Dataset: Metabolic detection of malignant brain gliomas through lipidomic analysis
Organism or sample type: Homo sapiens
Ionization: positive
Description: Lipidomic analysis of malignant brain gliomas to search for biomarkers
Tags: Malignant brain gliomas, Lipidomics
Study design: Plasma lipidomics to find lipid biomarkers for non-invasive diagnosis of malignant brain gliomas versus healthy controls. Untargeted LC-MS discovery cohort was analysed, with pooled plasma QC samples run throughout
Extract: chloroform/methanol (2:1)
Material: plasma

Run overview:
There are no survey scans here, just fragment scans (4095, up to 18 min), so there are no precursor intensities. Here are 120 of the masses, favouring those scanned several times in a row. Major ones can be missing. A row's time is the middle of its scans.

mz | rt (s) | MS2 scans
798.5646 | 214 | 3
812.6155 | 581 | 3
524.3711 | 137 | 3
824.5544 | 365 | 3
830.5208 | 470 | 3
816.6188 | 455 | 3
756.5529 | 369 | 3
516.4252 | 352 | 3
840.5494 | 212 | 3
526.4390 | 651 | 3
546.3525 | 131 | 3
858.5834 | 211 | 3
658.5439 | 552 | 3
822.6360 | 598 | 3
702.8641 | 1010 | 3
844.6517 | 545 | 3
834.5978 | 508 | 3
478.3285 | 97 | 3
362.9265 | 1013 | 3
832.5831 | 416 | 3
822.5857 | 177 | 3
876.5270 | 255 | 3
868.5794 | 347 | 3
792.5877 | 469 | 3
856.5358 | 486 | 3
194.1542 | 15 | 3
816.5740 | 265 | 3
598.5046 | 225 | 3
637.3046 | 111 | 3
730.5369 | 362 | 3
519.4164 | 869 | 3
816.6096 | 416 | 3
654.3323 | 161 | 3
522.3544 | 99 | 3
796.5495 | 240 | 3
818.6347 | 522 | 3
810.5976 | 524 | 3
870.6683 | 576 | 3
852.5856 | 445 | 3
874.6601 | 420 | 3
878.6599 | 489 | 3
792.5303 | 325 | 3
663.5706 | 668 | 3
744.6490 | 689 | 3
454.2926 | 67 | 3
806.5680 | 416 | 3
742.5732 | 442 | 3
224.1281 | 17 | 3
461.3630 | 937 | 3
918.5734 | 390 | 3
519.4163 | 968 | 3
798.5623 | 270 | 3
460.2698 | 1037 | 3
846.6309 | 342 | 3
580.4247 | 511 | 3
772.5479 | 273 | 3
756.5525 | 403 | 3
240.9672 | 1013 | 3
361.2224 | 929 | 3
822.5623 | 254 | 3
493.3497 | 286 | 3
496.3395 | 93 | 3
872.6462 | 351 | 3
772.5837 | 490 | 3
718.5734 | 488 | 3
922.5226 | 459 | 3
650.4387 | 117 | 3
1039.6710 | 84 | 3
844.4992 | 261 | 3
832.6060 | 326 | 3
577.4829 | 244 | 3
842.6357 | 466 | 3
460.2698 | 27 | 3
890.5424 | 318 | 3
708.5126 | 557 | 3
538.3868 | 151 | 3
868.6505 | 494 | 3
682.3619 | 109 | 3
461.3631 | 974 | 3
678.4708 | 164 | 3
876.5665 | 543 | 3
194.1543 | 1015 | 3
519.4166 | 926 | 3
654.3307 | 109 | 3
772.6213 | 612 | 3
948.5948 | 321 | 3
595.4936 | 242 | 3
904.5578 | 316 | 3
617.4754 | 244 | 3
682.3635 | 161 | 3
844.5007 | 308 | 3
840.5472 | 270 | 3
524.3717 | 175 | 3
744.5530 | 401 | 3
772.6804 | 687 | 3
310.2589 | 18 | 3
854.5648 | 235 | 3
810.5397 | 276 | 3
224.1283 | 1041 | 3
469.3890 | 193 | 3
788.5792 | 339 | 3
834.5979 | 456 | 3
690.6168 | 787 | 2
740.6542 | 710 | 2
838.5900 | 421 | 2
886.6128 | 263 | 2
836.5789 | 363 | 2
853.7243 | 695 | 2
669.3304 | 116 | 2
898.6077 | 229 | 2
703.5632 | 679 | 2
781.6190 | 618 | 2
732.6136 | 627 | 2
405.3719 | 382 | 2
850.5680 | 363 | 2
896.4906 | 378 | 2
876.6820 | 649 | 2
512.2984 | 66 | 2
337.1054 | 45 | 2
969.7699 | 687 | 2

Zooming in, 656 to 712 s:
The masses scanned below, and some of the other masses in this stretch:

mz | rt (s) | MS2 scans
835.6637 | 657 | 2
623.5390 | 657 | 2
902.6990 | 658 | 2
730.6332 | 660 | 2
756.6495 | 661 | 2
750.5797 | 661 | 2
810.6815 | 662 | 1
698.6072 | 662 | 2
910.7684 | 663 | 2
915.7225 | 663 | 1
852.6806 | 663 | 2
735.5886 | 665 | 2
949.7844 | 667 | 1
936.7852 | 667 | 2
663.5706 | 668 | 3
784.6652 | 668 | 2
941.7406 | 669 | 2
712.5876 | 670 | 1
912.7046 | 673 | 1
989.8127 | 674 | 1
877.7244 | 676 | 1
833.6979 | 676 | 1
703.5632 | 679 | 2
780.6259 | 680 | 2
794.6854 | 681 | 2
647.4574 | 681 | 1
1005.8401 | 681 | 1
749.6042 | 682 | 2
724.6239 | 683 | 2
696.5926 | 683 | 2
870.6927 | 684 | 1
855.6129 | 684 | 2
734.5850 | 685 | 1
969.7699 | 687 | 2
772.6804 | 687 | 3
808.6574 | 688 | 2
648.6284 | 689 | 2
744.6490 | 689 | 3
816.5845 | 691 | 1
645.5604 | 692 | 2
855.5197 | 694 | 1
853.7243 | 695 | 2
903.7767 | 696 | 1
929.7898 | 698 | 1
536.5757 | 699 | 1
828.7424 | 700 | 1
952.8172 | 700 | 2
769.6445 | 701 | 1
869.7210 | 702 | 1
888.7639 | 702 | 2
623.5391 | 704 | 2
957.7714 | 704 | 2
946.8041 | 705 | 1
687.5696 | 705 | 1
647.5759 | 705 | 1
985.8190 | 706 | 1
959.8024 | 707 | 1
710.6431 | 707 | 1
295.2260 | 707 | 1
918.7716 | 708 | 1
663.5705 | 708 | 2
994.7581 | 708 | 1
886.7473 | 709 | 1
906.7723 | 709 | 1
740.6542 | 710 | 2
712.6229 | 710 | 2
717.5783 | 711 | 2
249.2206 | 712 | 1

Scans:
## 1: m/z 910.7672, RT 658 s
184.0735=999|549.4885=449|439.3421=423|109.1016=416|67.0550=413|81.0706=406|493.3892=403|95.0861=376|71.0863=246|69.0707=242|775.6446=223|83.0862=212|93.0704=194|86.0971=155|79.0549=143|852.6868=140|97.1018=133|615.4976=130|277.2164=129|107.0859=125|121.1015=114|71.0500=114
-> By mass alone: 121.1015 C9H13+, 109.1016 C8H13+, 107.0859 C8H11+, 97.1018 C7H13+, 95.0861 C7H11+, 93.0704 C7H9+, 86.0971 C5H12N+, 83.0862 C6H11+, 81.0706 C6H9+, 79.0549 C6H7+, 71.0863 C5H11+, 71.0500 C4H7O+, 69.0707 C5H9+, 67.0550 C5H7+.

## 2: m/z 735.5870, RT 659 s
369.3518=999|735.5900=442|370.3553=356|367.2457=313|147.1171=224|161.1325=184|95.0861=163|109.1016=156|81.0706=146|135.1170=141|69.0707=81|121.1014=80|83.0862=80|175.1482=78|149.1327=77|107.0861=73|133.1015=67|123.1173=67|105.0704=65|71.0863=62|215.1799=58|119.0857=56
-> Likely formula C46H80O5 ([M+Na]+, ion C46H80NaO5+). Another ion of the same compound would help confirm this.
Annotated peaks: 735.5900 = C46H80NaO5+ (precursor) | 215.1799 = C16H23+ | 175.1482 = C13H19+ | 161.1325 = C12H17+ | 149.1327 = C11H17+ | 147.1171 = C11H15+ | 135.1170 = C10H15+ | 133.1015 = C10H13+ | 123.1173 = C9H15+ | 121.1014 = C9H13+ | 119.0857 = C9H11+ | 109.1016 = C8H13+ | 107.0861 = C8H11+ | 105.0704 = C8H9+ | 95.0861 = C7H11+ | 83.0862 = C6H11+ | 81.0706 = C6H9+ | 71.0863 = C5H11+ | 69.0707 = C5H9+

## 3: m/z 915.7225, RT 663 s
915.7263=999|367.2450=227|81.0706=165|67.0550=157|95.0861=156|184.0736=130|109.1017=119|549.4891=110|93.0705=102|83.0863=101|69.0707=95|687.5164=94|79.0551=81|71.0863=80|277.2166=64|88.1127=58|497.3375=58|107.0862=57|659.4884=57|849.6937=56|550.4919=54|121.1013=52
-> By mass alone: 121.1013 C9H13+, 109.1017 C8H13+, 107.0862 C8H11+, 95.0861 C7H11+, 93.0705 C7H9+, 88.1127 C5H14N+, 83.0863 C6H11+, 81.0706 C6H9+, 79.0551 C6H7+, 71.0863 C5H11+, 69.0707 C5H9+, 67.0550 C5H7+.

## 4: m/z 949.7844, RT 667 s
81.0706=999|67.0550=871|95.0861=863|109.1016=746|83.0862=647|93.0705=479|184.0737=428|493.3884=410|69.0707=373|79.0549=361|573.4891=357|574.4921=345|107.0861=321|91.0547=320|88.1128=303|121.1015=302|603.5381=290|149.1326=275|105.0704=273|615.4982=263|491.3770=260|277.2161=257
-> By mass alone: 149.1326 C11H17+, 121.1015 C9H13+, 109.1016 C8H13+, 107.0861 C8H11+, 105.0704 C8H9+, 95.0861 C7H11+, 93.0705 C7H9+, 91.0547 C7H7+, 88.1128 C5H14N+, 83.0862 C6H11+, 81.0706 C6H9+, 79.0549 C6H7+, 69.0707 C5H9+, 67.0550 C5H7+. Often a marker: 91.0547 (benzyl or tropylium); isomers are possible.

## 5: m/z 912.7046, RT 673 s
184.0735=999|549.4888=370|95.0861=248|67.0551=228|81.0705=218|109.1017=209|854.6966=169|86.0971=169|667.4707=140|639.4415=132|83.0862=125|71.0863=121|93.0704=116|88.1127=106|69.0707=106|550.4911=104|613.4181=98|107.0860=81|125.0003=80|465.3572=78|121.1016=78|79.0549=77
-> By mass alone: 121.1016 C9H13+, 109.1017 C8H13+, 107.0860 C8H11+, 95.0861 C7H11+, 93.0704 C7H9+, 88.1127 C5H14N+, 86.0971 C5H12N+, 83.0862 C6H11+, 81.0705 C6H9+, 79.0549 C6H7+, 71.0863 C5H11+, 69.0707 C5H9+, 67.0551 C5H7+.

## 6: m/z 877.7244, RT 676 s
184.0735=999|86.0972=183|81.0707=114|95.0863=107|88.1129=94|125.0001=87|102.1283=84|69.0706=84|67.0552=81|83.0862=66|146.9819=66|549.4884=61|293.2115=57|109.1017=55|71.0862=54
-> By mass alone: 109.1017 C8H13+, 102.1283 C6H16N+, 95.0863 C7H11+, 88.1129 C5H14N+, 86.0972 C5H12N+, 83.0862 C6H11+, 81.0707 C6H9+, 71.0862 C5H11+, 69.0706 C5H9+, 67.0552 C5H7+.

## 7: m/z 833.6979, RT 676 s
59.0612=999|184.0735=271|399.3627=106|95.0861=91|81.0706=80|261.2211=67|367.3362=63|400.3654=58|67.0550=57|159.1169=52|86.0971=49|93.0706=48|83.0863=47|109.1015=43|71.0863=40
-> By mass alone: 159.1169 C12H15+, 95.0861 C7H11+, 81.0706 C6H9+, 67.0550 C5H7+, 59.0612 C2H7N2+.

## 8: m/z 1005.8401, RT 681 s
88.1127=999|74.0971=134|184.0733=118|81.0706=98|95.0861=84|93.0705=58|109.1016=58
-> By mass alone: 109.1016 C8H13+, 95.0861 C7H11+, 93.0705 C7H9+, 88.1127 C5H14N+, 81.0706 C6H9+, 74.0971 C4H12N+.

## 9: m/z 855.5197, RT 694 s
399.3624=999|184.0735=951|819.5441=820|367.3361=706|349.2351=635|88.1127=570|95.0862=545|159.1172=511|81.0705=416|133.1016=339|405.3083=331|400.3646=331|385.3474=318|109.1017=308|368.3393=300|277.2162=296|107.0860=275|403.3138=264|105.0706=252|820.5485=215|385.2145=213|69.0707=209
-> Neutral losses: HCl to 819.5441. By mass alone: 159.1172 C12H15+, 133.1016 C10H13+, 109.1017 C8H13+, 107.0860 C8H11+, 105.0706 C8H9+, 95.0862 C7H11+, 88.1127 C5H14N+, 81.0705 C6H9+, 69.0707 C5H9+.

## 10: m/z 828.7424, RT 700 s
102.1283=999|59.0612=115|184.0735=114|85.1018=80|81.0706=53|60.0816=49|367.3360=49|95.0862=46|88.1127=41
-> By mass alone: 102.1283 C6H16N+, 85.1018 C6H13+, 81.0706 C6H9+, 59.0612 C2H7N2+.

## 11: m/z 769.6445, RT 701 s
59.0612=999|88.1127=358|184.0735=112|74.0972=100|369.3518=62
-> Best ion formula, uncertain: C48H85N2O5+. Another ion of the same compound would help confirm this.
Annotated peaks: 369.3518 = C27H45+ | 88.1127 = C5H14N+ | 74.0972 = C4H12N+ | 59.0612 = C2H7N2+

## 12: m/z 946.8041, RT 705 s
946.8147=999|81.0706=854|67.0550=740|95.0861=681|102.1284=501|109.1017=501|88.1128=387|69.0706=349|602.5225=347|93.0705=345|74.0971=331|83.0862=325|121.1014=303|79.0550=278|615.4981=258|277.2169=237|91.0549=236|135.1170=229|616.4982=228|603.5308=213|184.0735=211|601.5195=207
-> By mass alone: 135.1170 C10H15+, 121.1014 C9H13+, 109.1017 C8H13+, 102.1284 C6H16N+, 95.0861 C7H11+, 93.0705 C7H9+, 91.0549 C7H7+, 88.1128 C5H14N+, 83.0862 C6H11+, 81.0706 C6H9+, 79.0550 C6H7+, 74.0971 C4H12N+, 69.0706 C5H9+, 67.0550 C5H7+. Often a marker: 91.0549 (benzyl or tropylium); isomers are possible.

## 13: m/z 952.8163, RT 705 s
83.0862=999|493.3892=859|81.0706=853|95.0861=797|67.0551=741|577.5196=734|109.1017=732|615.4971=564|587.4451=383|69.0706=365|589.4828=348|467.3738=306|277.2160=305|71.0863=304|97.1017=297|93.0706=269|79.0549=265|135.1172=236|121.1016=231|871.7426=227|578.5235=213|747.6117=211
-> By mass alone: 135.1172 C10H15+, 121.1016 C9H13+, 109.1017 C8H13+, 97.1017 C7H13+, 95.0861 C7H11+, 93.0706 C7H9+, 83.0862 C6H11+, 81.0706 C6H9+, 79.0549 C6H7+, 71.0863 C5H11+, 69.0706 C5H9+, 67.0551 C5H7+.

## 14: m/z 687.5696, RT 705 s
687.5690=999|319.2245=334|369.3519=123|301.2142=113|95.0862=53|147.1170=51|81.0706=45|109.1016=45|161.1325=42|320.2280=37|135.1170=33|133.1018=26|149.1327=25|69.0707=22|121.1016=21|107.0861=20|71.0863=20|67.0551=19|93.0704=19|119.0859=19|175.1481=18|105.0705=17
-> Best ion formula, uncertain: C45H76NaO3+.
Annotated peaks: 687.5690 = C45H76NaO3+ (precursor) | 319.2245 = C18H32NaO3+ | 301.2142 = C18H30NaO2+ | 175.1481 = C13H19+ | 161.1325 = C12H17+ | 149.1327 = C11H17+ | 147.1170 = C11H15+ | 135.1170 = C10H15+ | 133.1018 = C10H13+ | 121.1016 = C9H13+ | 119.0859 = C9H11+ | 109.1016 = C8H13+ | 107.0861 = C8H11+ | 105.0705 = C8H9+ | 95.0862 = C7H11+ | 93.0704 = C7H9+ | 81.0706 = C6H9+ | 71.0863 = C5H11+ | 69.0707 = C5H9+ | 67.0551 = C5H7+

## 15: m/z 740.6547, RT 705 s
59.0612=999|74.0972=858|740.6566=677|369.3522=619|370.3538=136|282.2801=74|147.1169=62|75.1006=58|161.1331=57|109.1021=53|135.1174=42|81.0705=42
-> Best ion formula, uncertain: C48H86NO4+. A better scan would help confirm this.
Annotated peaks: 740.6566 = C48H86NO4+ (precursor) | 369.3522 = C27H45+ | 282.2801 = C18H36NO+ | 161.1331 = C12H17+ | 147.1169 = C11H15+ | 135.1174 = C10H15+ | 109.1021 = C8H13+ | 81.0705 = C6H9+

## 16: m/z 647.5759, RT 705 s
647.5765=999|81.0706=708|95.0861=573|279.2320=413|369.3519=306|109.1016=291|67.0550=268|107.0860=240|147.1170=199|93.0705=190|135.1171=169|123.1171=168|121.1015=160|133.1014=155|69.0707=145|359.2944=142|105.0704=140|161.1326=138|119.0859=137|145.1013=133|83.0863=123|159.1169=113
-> A weak lead: CE 18:3, C45H74O2, [M+H]+.
Annotated peaks: 647.5765 = C45H75O2+ (precursor) | 369.3519 = C27H45+ | 359.2944 = C24H39O2+ | 279.2320 = C18H31O2+ | 161.1326 = C12H17+ | 159.1169 = C12H15+ | 147.1170 = C11H15+ | 145.1013 = C11H13+ | 135.1171 = C10H15+ | 133.1014 = C10H13+ | 123.1171 = C9H15+ | 121.1015 = C9H13+ | 119.0859 = C9H11+ | 109.1016 = C8H13+ | 107.0860 = C8H11+ | 105.0704 = C8H9+ | 95.0861 = C7H11+ | 93.0705 = C7H9+ | 83.0863 = C6H11+ | 81.0706 = C6H9+ | 69.0707 = C5H9+ | 67.0550 = C5H7+

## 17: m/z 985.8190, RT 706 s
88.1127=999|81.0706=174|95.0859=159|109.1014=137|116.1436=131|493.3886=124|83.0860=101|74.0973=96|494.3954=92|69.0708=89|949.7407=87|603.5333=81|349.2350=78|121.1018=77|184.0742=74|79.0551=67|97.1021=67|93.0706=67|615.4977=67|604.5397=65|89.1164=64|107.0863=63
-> Best ion formula, uncertain: C60H109N2O8+. Another ion of the same compound would help confirm this.
Annotated peaks: 603.5333 = C34H71N2O6+ | 349.2350 = C16H33N2O6+ | 121.1018 = C9H13+ | 116.1436 = C7H18N+ | 109.1014 = C8H13+ | 107.0863 = C8H11+ | 97.1021 = C7H13+ | 95.0859 = C7H11+ | 93.0706 = C7H9+ | 88.1127 = C5H14N+ | 83.0860 = C6H11+ | 81.0706 = C6H9+ | 79.0551 = C6H7+ | 74.0973 = C4H12N+ | 69.0708 = C5H9+

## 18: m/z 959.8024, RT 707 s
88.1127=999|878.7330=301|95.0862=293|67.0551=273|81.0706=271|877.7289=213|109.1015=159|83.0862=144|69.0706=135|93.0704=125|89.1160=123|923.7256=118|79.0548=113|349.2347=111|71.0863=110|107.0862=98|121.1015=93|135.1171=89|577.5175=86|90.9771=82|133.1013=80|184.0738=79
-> Best ion formula, uncertain: C58H107N2O8+. Another ion of the same compound would help confirm this.
Annotated peaks: 878.7330 = C52H98N2O8+• | 577.5175 = C32H69N2O6+ | 349.2347 = C16H33N2O6+ | 135.1171 = C10H15+ | 133.1013 = C10H13+ | 121.1015 = C9H13+ | 109.1015 = C8H13+ | 107.0862 = C8H11+ | 95.0862 = C7H11+ | 93.0704 = C7H9+ | 88.1127 = C5H14N+ | 83.0862 = C6H11+ | 81.0706 = C6H9+ | 79.0548 = C6H7+ | 71.0863 = C5H11+ | 69.0706 = C5H9+ | 67.0551 = C5H7+

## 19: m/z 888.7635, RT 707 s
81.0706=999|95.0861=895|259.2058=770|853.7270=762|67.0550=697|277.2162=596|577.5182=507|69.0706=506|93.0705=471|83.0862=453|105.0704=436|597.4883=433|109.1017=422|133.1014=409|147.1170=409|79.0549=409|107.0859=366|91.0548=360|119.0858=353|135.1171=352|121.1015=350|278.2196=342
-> Best ion formula, uncertain: C55H102NO7+.
Annotated peaks: 853.7270 = C55H97O6+ (H2O + NH3 lost) | 577.5182 = C37H69O4+ | 277.2162 = C18H29O2+ | 259.2058 = C18H27O+ | 147.1170 = C11H15+ | 135.1171 = C10H15+ | 133.1014 = C10H13+ | 121.1015 = C9H13+ | 119.0858 = C9H11+ | 109.1017 = C8H13+ | 107.0859 = C8H11+ | 105.0704 = C8H9+ | 95.0861 = C7H11+ | 93.0705 = C7H9+ | 91.0548 = C7H7+ | 83.0862 = C6H11+ | 81.0706 = C6H9+ | 79.0549 = C6H7+ | 69.0706 = C5H9+ | 67.0550 = C5H7+

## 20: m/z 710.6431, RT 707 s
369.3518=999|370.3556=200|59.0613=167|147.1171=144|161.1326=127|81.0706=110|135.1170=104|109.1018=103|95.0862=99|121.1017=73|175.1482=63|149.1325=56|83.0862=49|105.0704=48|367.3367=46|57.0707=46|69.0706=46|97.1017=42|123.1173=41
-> A weak lead: CE 20:2;O, C47H80O3, [M+NH4]+.
Annotated peaks: 369.3518 = C27H45+ | 367.3367 = C27H43+ | 175.1482 = C13H19+ | 161.1326 = C12H17+ | 149.1325 = C11H17+ | 147.1171 = C11H15+ | 135.1170 = C10H15+ | 123.1173 = C9H15+ | 121.1017 = C9H13+ | 109.1018 = C8H13+ | 105.0704 = C8H9+ | 97.1017 = C7H13+ | 95.0862 = C7H11+ | 83.0862 = C6H11+ | 81.0706 = C6H9+ | 69.0706 = C5H9+ | 57.0707 = C4H9+

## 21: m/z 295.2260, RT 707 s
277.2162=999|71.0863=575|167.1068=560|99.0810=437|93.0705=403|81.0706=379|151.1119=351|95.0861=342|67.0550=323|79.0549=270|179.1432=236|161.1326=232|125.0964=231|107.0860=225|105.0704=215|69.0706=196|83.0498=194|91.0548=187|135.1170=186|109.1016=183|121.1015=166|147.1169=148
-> Likely formula C18H30O3 ([M+H]+, ion C18H31O3+). Likely class: Fatty Acyls.
Annotated peaks: 277.2162 = C18H29O2+ (H2O lost) | 179.1432 = C12H19O+ | 167.1068 = C10H15O2+ | 161.1326 = C12H17+ | 151.1119 = C10H15O+ | 147.1169 = C11H15+ | 135.1170 = C10H15+ | 125.0964 = C8H13O+ | 121.1015 = C9H13+ | 109.1016 = C8H13+ | 107.0860 = C8H11+ | 105.0704 = C8H9+ | 99.0810 = C6H11O+ | 95.0861 = C7H11+ | 93.0705 = C7H9+ | 91.0548 = C7H7+ | 83.0498 = C5H7O+ | 81.0706 = C6H9+ | 79.0549 = C6H7+ | 71.0863 = C5H11+ | 69.0706 = C5H9+ | 67.0550 = C5H7+

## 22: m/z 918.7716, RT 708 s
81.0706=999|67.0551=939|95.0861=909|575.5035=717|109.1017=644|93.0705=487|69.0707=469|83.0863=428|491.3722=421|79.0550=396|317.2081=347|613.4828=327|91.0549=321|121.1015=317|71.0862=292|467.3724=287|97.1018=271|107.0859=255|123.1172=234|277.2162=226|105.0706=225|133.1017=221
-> Best ion formula, uncertain: C56H104NO8+.
Annotated peaks: 575.5035 = C37H67O4+ | 467.3724 = C28H51O5+ | 277.2162 = C18H29O2+ | 133.1017 = C10H13+ | 123.1172 = C9H15+ | 121.1015 = C9H13+ | 109.1017 = C8H13+ | 107.0859 = C8H11+ | 105.0706 = C8H9+ | 97.1018 = C7H13+ | 95.0861 = C7H11+ | 93.0705 = C7H9+ | 91.0549 = C7H7+ | 83.0863 = C6H11+ | 81.0706 = C6H9+ | 79.0550 = C6H7+ | 71.0862 = C5H11+ | 69.0707 = C5H9+ | 67.0551 = C5H7+

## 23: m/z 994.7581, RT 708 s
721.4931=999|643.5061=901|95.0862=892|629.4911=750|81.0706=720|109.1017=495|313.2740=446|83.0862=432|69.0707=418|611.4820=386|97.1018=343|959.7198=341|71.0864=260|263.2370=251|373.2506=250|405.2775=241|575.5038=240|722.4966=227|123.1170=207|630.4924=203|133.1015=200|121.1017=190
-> By mass alone: 133.1015 C10H13+, 123.1170 C9H15+, 121.1017 C9H13+, 109.1017 C8H13+, 97.1018 C7H13+, 95.0862 C7H11+, 83.0862 C6H11+, 81.0706 C6H9+, 71.0864 C5H11+, 69.0707 C5H9+.

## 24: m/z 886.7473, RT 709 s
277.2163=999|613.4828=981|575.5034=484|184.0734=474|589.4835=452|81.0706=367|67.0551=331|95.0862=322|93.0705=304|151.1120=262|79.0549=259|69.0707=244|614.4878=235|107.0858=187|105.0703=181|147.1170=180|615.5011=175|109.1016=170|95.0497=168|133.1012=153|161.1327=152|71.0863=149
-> By mass alone: 161.1327 C12H17+, 147.1170 C11H15+, 133.1012 C10H13+, 109.1016 C8H13+, 107.0858 C8H11+, 105.0703 C8H9+, 95.0862 C7H11+, 95.0497 C6H7O+, 93.0705 C7H9+, 81.0706 C6H9+, 79.0549 C6H7+, 71.0863 C5H11+, 69.0707 C5H9+, 67.0551 C5H7+.

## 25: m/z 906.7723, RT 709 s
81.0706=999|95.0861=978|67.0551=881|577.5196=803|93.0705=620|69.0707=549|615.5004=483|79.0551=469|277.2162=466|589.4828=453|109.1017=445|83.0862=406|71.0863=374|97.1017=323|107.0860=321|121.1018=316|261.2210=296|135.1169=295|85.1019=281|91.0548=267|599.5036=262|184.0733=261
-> Best ion formula, uncertain: C55H104NO8+.
Annotated peaks: 589.4828 = C37H65O5+ | 577.5196 = C37H69O4+ | 277.2162 = C18H29O2+ | 261.2210 = C18H29O+ | 135.1169 = C10H15+ | 121.1018 = C9H13+ | 109.1017 = C8H13+ | 107.0860 = C8H11+ | 97.1017 = C7H13+ | 95.0861 = C7H11+ | 93.0705 = C7H9+ | 91.0548 = C7H7+ | 85.1019 = C6H13+ | 83.0862 = C6H11+ | 81.0706 = C6H9+ | 79.0551 = C6H7+ | 71.0863 = C5H11+ | 69.0707 = C5H9+ | 67.0551 = C5H7+

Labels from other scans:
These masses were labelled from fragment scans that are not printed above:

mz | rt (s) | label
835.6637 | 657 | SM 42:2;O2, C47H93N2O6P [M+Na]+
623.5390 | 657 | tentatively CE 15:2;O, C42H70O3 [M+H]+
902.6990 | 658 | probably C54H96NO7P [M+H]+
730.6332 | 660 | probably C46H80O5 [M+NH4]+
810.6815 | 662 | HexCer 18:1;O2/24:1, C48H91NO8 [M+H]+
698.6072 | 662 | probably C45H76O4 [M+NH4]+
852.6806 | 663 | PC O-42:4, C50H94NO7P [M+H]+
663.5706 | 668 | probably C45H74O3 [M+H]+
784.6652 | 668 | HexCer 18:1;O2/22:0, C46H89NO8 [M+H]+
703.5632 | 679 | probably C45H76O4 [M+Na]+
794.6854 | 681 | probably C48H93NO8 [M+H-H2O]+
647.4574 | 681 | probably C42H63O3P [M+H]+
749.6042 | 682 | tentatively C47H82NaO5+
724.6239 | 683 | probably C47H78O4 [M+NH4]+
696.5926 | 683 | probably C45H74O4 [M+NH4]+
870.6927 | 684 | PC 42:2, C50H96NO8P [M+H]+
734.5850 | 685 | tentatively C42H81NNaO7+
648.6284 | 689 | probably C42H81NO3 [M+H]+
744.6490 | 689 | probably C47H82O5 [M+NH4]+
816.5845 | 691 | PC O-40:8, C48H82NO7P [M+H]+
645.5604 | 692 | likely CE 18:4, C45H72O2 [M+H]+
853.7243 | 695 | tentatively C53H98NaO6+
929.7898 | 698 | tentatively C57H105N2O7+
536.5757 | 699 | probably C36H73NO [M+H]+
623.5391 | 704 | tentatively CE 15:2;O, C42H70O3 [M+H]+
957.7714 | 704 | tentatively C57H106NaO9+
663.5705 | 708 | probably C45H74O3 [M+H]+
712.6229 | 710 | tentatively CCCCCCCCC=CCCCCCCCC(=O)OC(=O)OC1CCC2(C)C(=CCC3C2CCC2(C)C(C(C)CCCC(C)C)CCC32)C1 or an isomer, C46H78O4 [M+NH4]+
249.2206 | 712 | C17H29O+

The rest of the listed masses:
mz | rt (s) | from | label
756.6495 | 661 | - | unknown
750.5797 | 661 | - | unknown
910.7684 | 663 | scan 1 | unknown
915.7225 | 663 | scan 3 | unknown
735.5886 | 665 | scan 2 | probably C46H80O5 [M+Na]+
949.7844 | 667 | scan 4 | unknown
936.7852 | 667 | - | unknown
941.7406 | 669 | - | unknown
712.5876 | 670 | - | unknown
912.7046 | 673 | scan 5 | unknown
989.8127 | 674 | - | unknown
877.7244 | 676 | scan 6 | unknown
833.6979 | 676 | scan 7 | unknown
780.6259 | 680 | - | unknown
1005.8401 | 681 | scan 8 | unknown
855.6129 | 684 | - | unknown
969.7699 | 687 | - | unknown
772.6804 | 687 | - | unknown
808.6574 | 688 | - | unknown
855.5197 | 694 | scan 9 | unknown
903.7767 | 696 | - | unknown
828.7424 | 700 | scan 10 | unknown
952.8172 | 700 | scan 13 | unknown
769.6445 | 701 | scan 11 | tentatively C48H85N2O5+
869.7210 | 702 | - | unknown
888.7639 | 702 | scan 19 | tentatively C55H102NO7+
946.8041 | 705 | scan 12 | unknown
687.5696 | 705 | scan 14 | tentatively C45H76NaO3+
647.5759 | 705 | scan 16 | tentatively CE 18:3, C45H74O2 [M+H]+
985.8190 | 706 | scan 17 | tentatively C60H109N2O8+
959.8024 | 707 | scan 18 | tentatively C58H107N2O8+
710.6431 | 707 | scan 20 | tentatively CE 20:2;O, C47H80O3 [M+NH4]+
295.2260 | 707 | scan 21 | probably C18H30O3 [M+H]+
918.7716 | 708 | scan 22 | tentatively C56H104NO8+
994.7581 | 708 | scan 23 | unknown
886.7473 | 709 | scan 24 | unknown
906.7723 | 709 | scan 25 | tentatively C55H104NO8+
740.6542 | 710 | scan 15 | tentatively C48H86NO4+
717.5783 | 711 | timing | probably [M+Na]+ of the molecule that gives 712.6229 (C46H78O4)

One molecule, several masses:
- At 710 s, 2 masses probably come from one molecule, tentatively CCCCCCCCC=CCCCCCCCC(=O)OC(=O)OC1CCC2(C)C(=CCC3C2CCC2(C)C(C(C)CCCC(C)C)CCC32)C1 or an isomer (C46H78O4): 712.6229 [M+NH4]+ and 717.5783 [M+Na]+.